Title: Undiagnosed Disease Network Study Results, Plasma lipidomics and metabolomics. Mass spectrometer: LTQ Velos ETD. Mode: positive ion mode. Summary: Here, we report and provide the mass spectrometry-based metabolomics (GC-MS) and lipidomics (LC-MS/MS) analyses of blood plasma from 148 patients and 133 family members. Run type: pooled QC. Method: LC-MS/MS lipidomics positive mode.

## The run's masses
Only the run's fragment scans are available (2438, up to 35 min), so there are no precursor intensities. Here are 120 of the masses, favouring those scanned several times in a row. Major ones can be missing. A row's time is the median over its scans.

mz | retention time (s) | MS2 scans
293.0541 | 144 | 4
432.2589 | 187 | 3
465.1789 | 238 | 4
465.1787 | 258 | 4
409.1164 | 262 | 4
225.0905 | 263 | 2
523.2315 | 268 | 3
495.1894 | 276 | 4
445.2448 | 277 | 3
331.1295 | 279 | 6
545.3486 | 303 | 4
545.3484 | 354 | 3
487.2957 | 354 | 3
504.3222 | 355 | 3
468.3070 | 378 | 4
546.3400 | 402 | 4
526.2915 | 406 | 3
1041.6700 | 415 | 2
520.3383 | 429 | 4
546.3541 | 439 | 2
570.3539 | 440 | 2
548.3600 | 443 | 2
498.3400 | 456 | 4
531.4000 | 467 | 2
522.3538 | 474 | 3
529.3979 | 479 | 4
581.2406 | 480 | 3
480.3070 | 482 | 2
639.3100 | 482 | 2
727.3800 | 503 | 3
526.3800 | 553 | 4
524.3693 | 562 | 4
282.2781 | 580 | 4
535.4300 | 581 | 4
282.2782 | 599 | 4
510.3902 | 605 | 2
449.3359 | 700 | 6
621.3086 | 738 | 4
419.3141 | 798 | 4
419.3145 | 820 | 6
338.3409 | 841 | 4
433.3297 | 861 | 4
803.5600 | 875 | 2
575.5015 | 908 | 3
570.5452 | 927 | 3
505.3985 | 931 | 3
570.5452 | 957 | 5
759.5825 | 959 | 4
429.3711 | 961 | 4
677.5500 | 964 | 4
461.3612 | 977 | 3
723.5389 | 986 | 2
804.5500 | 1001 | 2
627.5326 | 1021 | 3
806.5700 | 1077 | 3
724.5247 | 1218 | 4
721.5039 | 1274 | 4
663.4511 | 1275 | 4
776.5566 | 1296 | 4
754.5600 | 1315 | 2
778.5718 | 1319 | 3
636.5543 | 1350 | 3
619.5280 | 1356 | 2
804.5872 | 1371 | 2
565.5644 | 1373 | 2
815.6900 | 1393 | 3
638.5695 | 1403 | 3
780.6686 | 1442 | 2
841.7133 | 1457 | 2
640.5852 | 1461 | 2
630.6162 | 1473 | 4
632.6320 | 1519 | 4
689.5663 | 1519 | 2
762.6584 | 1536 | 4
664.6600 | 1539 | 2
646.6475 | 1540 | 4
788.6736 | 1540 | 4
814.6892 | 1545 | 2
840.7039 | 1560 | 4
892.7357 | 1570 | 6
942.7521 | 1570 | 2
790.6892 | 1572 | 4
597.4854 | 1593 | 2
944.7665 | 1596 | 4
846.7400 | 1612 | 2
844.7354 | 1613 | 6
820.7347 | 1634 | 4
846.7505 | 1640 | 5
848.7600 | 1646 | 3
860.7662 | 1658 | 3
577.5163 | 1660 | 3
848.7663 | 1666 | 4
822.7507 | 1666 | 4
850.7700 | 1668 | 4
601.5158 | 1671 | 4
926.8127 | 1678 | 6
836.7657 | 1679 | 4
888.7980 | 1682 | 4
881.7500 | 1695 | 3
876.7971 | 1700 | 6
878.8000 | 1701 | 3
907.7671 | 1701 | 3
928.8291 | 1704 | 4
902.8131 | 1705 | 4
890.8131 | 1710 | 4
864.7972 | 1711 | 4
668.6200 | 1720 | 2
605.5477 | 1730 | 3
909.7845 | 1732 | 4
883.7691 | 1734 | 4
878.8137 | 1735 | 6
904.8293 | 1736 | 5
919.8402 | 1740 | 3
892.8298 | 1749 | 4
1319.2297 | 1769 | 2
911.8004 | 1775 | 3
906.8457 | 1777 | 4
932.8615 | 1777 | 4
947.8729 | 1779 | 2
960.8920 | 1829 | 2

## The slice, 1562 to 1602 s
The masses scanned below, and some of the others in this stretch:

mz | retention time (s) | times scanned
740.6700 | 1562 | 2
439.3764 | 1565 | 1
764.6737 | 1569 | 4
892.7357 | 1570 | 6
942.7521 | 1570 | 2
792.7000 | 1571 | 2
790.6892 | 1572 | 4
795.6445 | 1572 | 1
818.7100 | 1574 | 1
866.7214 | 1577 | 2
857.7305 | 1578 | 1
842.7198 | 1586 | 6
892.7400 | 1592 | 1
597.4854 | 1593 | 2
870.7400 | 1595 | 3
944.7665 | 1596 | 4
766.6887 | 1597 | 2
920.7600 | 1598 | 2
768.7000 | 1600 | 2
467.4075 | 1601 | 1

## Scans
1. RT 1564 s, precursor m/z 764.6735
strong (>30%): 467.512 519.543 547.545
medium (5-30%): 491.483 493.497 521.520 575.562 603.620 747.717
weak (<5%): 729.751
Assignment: Ion formula probably C47H90NO6+.

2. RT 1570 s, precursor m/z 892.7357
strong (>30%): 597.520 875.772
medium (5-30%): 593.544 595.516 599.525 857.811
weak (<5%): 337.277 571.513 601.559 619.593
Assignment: Ion formula probably C57H98NO6+. Much of the strong signal is not assigned to this ion.

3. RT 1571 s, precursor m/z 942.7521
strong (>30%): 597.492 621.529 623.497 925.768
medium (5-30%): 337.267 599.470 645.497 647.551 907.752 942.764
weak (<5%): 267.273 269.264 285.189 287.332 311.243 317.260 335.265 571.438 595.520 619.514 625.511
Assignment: Ion formula probably C61H100NO6+.

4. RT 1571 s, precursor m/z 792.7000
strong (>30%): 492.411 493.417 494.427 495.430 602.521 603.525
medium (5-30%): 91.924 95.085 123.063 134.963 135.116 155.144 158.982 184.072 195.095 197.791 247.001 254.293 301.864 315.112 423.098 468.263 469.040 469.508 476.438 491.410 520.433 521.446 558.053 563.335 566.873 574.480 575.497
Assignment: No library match. No formula scored well. Fragments with one fitting formula: 135.116 C10H15+, 95.085 C7H11+.

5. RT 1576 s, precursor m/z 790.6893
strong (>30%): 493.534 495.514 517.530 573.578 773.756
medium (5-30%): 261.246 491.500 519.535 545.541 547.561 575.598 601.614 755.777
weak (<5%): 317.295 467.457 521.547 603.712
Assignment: Composition C49H92NO6+; not identified further. This scan alone may not settle the call.

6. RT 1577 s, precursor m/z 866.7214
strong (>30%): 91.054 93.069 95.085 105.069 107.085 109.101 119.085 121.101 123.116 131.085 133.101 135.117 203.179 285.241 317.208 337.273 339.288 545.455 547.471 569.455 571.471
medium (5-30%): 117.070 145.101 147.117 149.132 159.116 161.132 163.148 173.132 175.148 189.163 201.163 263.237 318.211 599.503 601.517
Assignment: Lipid: TG 52:7 (C55H92O6, [M+NH4]+). Only the total of carbons and double bonds is known.
Assigned peaks:
- 91.054 = C7H7+
- 93.069 = C7H9+
- 95.085 = C7H11+
- 105.069 = C8H9+
- 107.085 = C8H11+
- 109.101 = C8H13+
- 117.070 = C9H9+
- 119.085 = C9H11+
- 121.101 = C9H13+
- 123.116 = C9H15+
- 131.085 = C10H11+
- 133.101 = C10H13+
- 135.117 = C10H15+
- 145.101 = C11H13+
- 147.117 = C11H15+
- 149.132 = C11H17+
- 159.116 = C12H15+
- 161.132 = C12H17+
- 163.148 = C12H19+
- 173.132 = C13H17+
- 175.148 = C13H19+
- 189.163 = C14H21+
- 201.163 = C15H21+
- 203.179 = C15H23+
- 263.237 = C18H31O+
- 285.241 = C17H33O3+
- 337.273 = C21H37O3+
- 339.288 = C21H39O3+
- 545.455 = C35H61O4+
- 547.471 = C35H63O4+
- 569.455 = C37H61O4+
- 571.471 = C37H63O4+
- 599.503 = C39H67O4+
- 601.517 = C39H69O4+

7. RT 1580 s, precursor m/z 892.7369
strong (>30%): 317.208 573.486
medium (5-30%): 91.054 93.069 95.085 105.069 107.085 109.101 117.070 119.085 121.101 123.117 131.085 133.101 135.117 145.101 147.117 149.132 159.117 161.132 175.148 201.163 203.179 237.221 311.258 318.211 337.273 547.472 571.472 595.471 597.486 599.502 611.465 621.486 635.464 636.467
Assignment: Composition C57H98NO6+; not identified further. Confidence 0.91. Likely class: Glycerolipids.
Assigned peaks:
- 91.054 = C7H7+
- 93.069 = C7H9+
- 95.085 = C7H11+
- 105.069 = C8H9+
- 107.085 = C8H11+
- 109.101 = C8H13+
- 117.070 = C9H9+
- 119.085 = C9H11+
- 121.101 = C9H13+
- 123.117 = C9H15+
- 131.085 = C10H11+
- 133.101 = C10H13+
- 135.117 = C10H15+
- 145.101 = C11H13+
- 147.117 = C11H15+
- 149.132 = C11H17+
- 159.117 = C12H15+
- 161.132 = C12H17+
- 175.148 = C13H19+
- 201.163 = C15H21+
- 203.179 = C15H23+
- 237.221 = C16H29O+
- 311.258 = C19H35O3+
- 337.273 = C21H37O3+
- 547.472 = C35H63O4+
- 571.472 = C37H63O4+
- 573.486 = C37H65O4+
- 595.471 = C39H63O4+
- 597.486 = C39H65O4+
- 599.502 = C39H67O4+
- 611.465 = C39H63O5+
- 621.486 = C41H65O4+
- 635.464 = C41H63O5+

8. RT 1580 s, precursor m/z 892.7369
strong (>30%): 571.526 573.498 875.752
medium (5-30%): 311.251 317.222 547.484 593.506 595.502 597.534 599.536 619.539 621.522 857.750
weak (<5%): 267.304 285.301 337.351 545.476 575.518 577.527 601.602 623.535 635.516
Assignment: Ion formula probably C57H98NO6+. This scan alone may not settle the call.

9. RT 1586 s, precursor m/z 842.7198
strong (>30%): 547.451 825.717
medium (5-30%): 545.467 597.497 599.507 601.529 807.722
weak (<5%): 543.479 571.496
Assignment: Ion formula probably C53H96NO6+. Confidence 0.90.
Assigned peaks:
- 825.717 = C53H95NO5+•

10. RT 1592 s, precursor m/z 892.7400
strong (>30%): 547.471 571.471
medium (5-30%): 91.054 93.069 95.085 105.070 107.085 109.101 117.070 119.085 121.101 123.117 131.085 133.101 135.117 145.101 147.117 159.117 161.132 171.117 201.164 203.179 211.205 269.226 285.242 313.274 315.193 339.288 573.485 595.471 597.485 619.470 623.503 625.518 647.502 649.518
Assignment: Ion formula probably C57H98NO6+.
Assigned peaks:
- 91.054 = C7H7+
- 93.069 = C7H9+
- 95.085 = C7H11+
- 105.070 = C8H9+
- 107.085 = C8H11+
- 109.101 = C8H13+
- 117.070 = C9H9+
- 119.085 = C9H11+
- 121.101 = C9H13+
- 123.117 = C9H15+
- 131.085 = C10H11+
- 133.101 = C10H13+
- 135.117 = C10H15+
- 145.101 = C11H13+
- 147.117 = C11H15+
- 159.117 = C12H15+
- 161.132 = C12H17+
- 171.117 = C13H15+
- 201.164 = C15H21+
- 203.179 = C15H23+
- 211.205 = C14H27O+
- 269.226 = C20H29+
- 285.242 = C17H33O3+
- 313.274 = C19H37O3+
- 339.288 = C21H39O3+
- 547.471 = C35H63O4+
- 571.471 = C37H63O4+
- 573.485 = C37H65O4+
- 595.471 = C39H63O4+
- 597.485 = C39H65O4+
- 619.470 = C41H63O4+
- 623.503 = C41H67O4+
- 625.518 = C41H69O4+
- 647.502 = C43H67O4+
- 649.518 = C43H69O4+

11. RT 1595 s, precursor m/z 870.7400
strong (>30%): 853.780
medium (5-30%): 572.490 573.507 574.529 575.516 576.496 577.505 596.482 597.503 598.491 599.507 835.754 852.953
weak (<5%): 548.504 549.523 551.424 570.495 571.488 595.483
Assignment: Ion formula probably C55H98NO6+. What was isolated is the M+2 isotope of that ion.

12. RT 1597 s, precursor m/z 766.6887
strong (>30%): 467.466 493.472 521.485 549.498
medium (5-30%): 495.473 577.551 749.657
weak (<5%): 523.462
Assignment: Composition C47H92NO6+; not identified further. This scan alone may not settle the call.

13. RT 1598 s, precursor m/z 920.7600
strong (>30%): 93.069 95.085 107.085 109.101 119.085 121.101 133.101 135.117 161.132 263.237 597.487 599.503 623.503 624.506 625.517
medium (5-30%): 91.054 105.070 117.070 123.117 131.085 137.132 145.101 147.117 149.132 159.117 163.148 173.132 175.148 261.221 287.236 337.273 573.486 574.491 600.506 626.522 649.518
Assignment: Ion formula probably C59H100NO6+.

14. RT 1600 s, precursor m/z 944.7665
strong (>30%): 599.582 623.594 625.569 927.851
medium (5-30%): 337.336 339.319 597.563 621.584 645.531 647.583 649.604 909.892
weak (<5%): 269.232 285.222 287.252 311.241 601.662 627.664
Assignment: Composition C61H102NO6+; not identified further. Confidence 0.98. Likely class: Glycerolipids. This scan alone may not settle the call.
Assigned peaks:
- 601.662 = C43H85+
- 623.594 = C40H79O4+
- 625.569 = C46H73+
- 645.531 = C40H71NO5+•
- 647.583 = C41H77NO4+•

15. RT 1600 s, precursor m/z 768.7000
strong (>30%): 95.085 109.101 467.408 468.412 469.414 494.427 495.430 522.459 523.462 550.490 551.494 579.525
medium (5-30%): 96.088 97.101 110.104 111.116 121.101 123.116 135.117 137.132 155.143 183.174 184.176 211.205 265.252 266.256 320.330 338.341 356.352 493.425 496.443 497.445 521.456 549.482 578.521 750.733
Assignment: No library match. No formula scored well. Fragments with one fitting formula: 155.143 C10H19O+, 137.132 C10H17+, 135.117 C10H15+, 123.116 C9H15+, 121.101 C9H13+, 111.116 C8H15+, 109.101 C8H13+, 97.101 C7H13+, 95.085 C7H11+.

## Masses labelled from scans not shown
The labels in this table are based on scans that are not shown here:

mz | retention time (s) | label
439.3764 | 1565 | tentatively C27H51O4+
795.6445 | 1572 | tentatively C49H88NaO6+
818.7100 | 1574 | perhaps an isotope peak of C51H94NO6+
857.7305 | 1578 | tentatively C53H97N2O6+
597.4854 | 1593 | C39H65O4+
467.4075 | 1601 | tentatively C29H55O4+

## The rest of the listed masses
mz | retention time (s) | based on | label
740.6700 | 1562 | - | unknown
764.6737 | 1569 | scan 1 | tentatively C47H90NO6+
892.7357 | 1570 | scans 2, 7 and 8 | tentatively C57H98NO6+ (the spectrum may be mixed)
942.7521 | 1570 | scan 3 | tentatively C61H100NO6+
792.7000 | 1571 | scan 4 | unknown
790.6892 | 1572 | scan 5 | probably C49H92NO6+
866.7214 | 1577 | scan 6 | TG 52:7, C55H92O6 [M+NH4]+
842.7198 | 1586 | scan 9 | tentatively C53H96NO6+
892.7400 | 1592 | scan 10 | tentatively C57H98NO6+
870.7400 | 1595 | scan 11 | perhaps an isotope peak of C55H98NO6+
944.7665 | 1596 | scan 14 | probably C61H102NO6+
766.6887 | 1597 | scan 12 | probably C47H92NO6+
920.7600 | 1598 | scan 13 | perhaps an isotope peak of C59H100NO6+
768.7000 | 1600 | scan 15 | unknown